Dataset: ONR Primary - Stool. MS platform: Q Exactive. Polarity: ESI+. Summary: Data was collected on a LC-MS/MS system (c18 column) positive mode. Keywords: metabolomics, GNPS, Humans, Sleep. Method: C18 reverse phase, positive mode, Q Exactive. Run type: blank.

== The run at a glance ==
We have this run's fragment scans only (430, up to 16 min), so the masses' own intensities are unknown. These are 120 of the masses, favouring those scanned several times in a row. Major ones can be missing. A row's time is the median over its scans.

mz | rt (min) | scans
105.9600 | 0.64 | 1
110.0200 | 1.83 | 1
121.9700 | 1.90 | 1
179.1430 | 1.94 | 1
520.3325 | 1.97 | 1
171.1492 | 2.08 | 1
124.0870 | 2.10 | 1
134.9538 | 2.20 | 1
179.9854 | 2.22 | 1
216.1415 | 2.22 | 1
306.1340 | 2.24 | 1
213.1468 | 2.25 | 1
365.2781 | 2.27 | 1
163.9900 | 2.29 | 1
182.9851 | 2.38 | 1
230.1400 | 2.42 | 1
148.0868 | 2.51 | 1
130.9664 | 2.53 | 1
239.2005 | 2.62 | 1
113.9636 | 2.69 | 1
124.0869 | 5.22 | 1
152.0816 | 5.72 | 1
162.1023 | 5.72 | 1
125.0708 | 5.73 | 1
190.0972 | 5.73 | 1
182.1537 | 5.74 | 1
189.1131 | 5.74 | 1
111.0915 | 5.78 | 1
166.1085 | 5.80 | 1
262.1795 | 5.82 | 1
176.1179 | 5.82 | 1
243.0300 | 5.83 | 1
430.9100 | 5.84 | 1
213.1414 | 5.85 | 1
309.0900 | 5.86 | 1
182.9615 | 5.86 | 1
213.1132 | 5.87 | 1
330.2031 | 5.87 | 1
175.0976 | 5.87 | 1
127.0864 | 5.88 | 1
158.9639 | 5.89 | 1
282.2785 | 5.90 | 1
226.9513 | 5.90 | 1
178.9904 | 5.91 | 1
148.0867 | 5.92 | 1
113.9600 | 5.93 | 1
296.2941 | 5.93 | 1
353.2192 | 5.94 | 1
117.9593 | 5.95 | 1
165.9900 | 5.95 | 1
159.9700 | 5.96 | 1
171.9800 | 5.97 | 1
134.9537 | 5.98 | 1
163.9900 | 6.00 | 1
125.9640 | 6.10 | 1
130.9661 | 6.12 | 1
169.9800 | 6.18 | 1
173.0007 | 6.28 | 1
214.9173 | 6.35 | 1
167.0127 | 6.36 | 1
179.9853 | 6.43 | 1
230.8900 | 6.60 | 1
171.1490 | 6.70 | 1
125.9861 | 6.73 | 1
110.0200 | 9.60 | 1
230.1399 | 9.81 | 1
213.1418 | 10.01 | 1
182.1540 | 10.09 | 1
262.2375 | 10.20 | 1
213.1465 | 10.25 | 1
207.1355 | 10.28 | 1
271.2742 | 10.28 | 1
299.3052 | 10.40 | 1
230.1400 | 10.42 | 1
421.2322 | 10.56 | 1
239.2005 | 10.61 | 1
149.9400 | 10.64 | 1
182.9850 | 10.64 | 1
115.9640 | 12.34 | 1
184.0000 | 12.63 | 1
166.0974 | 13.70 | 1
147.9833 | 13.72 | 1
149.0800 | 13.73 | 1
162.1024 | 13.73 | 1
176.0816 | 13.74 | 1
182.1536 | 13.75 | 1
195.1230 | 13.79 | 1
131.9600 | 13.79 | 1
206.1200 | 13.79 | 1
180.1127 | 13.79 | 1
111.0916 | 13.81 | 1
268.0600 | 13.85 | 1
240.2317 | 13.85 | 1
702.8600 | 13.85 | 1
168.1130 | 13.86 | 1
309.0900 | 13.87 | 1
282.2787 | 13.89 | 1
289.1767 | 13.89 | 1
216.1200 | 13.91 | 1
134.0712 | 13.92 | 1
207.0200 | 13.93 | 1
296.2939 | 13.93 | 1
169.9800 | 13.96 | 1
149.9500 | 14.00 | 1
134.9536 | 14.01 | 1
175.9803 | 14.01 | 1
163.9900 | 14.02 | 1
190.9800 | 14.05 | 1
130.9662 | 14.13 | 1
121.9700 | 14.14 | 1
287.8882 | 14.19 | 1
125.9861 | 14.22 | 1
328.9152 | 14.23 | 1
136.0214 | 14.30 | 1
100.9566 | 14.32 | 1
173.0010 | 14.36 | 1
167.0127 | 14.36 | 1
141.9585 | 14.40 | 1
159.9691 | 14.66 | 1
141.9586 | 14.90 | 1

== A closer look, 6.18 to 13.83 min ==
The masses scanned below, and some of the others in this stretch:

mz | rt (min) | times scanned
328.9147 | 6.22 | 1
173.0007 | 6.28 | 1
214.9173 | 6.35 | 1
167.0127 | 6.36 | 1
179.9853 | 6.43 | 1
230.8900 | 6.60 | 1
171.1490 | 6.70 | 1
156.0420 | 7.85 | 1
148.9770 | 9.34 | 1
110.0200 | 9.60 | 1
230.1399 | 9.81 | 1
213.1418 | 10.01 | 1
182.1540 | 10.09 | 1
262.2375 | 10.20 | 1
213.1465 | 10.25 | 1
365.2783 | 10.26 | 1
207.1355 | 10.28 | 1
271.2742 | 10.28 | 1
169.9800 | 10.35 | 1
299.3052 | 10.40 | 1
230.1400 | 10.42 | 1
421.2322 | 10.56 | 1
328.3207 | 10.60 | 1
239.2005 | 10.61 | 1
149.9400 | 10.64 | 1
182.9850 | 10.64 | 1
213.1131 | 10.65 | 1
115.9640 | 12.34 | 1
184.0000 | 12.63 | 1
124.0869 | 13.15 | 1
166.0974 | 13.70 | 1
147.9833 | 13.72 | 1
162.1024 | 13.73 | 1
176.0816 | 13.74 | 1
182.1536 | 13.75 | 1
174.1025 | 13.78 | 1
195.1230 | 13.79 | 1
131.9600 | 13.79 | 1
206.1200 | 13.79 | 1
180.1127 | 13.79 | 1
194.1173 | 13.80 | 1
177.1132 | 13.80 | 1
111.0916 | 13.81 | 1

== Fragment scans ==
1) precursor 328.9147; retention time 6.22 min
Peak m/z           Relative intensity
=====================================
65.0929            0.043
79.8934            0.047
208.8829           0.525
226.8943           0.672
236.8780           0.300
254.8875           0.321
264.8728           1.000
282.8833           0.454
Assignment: Likely inorganic or metal-containing ion. (p = 0.80)

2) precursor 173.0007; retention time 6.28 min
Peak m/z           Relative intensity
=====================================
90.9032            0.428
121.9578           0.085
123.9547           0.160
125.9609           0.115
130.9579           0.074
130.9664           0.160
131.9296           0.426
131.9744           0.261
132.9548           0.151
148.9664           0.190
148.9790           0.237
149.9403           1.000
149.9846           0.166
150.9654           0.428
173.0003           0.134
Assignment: Likely inorganic or metal-containing ion. (p = 0.80)

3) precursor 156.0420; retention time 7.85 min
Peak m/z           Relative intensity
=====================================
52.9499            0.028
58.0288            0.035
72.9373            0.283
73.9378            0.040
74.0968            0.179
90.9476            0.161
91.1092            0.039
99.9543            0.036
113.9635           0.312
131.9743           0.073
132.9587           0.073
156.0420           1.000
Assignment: Unassigned.

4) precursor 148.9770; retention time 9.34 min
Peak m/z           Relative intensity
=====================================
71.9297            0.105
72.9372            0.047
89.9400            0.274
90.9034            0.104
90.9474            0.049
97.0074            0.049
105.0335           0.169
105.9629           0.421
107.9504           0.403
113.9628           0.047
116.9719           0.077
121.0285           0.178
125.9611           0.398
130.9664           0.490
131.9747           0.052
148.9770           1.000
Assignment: Likely inorganic or metal-containing ion. (p = 0.80)

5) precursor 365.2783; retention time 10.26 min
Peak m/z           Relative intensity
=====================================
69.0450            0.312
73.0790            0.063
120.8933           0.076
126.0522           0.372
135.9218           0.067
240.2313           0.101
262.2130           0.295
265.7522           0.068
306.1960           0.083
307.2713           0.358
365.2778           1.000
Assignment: Likely Lauramidopropyl betaine, CCCCCCCCCCCC(=O)NCCC[N+](C)(C)CC(=O)[O-] or a close isomer (C19H38N2O3, [M+Na]+). (p = 0.88). Class: Carboxylic acids and derivatives.
Peak formulas, by exact mass:
69.0450: C3H5N2+
126.0522: C4H9NNaO2+
240.2313: C15H30NO+
262.2130: C15H29NNaO+
307.2713: C17H36N2NaO+ (loss of C2H2O2)
365.2778: C19H38N2NaO3+ (precursor)
Structure candidates for C19H38N2O3 [M+Na]+, most likely first:
0.45 Lauramidopropyl betaine, CCCCCCCCCCCC(=O)NCCC[N+](C)(C)CC(=O)[O-]
0.55 other

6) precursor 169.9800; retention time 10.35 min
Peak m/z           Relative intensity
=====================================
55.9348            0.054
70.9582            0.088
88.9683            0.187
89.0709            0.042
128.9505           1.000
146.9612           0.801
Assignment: Likely inorganic or metal-containing ion. (p = 0.80)

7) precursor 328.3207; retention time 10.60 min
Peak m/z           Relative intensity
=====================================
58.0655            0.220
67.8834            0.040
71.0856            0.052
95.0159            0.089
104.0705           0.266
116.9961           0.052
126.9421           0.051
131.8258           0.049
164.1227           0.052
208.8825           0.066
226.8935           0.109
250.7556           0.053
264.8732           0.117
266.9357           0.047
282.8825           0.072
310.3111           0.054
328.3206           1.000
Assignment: Likely formula C20H41NO2 ([M+H]+, ion C20H42NO2+).

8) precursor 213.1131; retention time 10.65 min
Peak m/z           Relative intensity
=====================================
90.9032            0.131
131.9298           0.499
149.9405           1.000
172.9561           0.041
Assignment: Likely inorganic or metal-containing ion. (p = 0.80)

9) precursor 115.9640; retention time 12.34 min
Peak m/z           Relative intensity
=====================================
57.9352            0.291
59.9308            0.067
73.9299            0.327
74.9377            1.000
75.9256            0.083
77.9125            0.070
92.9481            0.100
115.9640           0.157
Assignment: Likely inorganic or metal-containing ion. (p = 0.80)

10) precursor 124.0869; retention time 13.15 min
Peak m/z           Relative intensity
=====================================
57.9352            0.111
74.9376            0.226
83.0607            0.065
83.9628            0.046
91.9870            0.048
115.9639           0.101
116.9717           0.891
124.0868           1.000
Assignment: Likely inorganic or metal-containing ion. (p = 0.80)

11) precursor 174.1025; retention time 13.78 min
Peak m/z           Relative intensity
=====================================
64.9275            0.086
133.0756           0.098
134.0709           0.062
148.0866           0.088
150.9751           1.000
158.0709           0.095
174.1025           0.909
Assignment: Tentative composition C10H12N3+.

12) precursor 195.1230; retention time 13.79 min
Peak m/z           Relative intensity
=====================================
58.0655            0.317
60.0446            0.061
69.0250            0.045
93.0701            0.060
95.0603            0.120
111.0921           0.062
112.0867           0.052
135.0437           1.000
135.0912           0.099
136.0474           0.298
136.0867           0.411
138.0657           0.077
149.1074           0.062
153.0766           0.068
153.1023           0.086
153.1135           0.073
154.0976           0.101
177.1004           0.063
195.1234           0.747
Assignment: Tentative composition C9H15N4O+. This ion alone may not settle the call.

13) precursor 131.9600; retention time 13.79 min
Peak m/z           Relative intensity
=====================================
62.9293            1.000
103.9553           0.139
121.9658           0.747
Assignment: Likely inorganic or metal-containing ion. (p = 0.80)

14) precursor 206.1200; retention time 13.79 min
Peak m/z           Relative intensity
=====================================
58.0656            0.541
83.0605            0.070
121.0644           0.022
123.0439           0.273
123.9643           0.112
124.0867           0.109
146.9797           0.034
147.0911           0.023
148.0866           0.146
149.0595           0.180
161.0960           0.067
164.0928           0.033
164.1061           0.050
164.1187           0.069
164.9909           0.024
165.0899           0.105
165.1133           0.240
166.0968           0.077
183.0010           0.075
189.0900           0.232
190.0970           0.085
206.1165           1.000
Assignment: Not annotated.

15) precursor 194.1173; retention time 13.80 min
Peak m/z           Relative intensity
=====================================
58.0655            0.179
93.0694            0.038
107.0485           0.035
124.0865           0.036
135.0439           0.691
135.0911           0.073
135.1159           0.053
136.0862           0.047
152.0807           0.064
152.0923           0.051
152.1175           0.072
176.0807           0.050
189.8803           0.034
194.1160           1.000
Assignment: Candidate ion formulas, none certain: C11H16NO2+, score 0.36. Mass differences fit C3H9N to 135.0439.

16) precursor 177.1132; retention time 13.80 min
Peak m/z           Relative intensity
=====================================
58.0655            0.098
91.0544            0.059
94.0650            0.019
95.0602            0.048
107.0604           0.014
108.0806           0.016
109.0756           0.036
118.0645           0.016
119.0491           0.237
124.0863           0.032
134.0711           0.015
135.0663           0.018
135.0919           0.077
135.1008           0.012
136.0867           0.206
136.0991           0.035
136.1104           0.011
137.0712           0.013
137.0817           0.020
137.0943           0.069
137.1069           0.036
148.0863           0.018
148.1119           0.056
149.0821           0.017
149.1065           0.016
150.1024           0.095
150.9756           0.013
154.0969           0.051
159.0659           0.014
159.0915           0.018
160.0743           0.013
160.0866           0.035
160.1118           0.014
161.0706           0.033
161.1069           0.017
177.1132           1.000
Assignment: The ion is C9H13N4+. (p = 0.93).
Peak formulas, by exact mass:
58.0655: C3H8N+
91.0544: C7H7+ (loss of C2H6N4)
94.0650: C6H8N+ (loss of C3H5N3)
95.0602: C5H7N2+ (loss of C4H6N2)
107.0604: C6H7N2+ (loss of C3H6N2)
108.0806: C7H10N+ (loss of C2H3N3)
109.0756: C6H9N2+ (loss of C3H4N2)
118.0645: C8H8N+ (loss of CH5N3)
124.0863: C6H10N3+ (loss of C3H3N)
134.0711: C7H8N3+ (loss of C2H5N)
135.0663: C6H7N4+ (loss of C3H6)
135.0919: C8H11N2+ (loss of CH2N2)
136.0867: C7H10N3+ (loss of C2H3N)
136.0991: C8H12N2+•
137.0817: C6H9N4+ (loss of C3H4)
137.0943: C7H11N3+•
137.1069: C8H13N2+ (loss of CN2)
148.0863: C8H10N3+ (loss of CH3N)
149.0821: C7H9N4+ (loss of C2H4)
150.1024: C8H12N3+ (loss of HCN)
160.0866: C9H10N3+ (loss of NH3)
177.1132: C9H13N4+ (precursor)

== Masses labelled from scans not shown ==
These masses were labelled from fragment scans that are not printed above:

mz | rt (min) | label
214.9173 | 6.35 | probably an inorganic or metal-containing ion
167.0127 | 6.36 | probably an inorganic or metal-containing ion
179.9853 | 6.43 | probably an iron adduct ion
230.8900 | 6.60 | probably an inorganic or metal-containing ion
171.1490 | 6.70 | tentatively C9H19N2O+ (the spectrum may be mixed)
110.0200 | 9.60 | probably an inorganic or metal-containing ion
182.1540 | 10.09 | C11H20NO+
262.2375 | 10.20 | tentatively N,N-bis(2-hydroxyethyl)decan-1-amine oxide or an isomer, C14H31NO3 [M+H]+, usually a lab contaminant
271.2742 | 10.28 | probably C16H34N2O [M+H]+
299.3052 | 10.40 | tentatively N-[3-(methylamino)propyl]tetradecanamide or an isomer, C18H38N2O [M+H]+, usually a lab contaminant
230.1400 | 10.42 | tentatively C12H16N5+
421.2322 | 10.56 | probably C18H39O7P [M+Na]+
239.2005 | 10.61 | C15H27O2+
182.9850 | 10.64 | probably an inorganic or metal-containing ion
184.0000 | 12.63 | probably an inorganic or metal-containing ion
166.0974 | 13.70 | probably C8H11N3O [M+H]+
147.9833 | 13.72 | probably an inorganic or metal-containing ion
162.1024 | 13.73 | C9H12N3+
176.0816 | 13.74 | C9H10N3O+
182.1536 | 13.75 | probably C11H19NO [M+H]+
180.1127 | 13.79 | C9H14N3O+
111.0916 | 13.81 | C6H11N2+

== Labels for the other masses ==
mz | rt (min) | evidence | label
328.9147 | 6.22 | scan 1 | probably an inorganic or metal-containing ion
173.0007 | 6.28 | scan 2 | probably an inorganic or metal-containing ion
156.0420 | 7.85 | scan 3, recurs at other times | unknown (perhaps background, or a peak's tail)
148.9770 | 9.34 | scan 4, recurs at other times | probably an inorganic or metal-containing ion (perhaps background, or a peak's tail)
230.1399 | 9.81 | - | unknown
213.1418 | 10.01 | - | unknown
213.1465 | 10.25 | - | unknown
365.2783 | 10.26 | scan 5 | likely Lauramidopropyl betaine or an isomer, C19H38N2O3 [M+Na]+, usually a lab contaminant
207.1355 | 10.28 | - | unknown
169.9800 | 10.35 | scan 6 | probably an inorganic or metal-containing ion
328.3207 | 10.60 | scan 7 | probably C20H41NO2 [M+H]+
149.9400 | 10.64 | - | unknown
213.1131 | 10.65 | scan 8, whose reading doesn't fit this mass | unknown
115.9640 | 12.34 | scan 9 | probably an inorganic or metal-containing ion
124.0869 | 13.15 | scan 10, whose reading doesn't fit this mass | unknown
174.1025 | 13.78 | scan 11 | tentatively C10H12N3+
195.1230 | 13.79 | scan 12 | tentatively C9H15N4O+
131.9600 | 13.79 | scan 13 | probably an inorganic or metal-containing ion
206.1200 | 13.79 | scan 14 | unknown
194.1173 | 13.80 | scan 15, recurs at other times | unknown (perhaps background, or a peak's tail)
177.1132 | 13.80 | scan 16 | C9H13N4+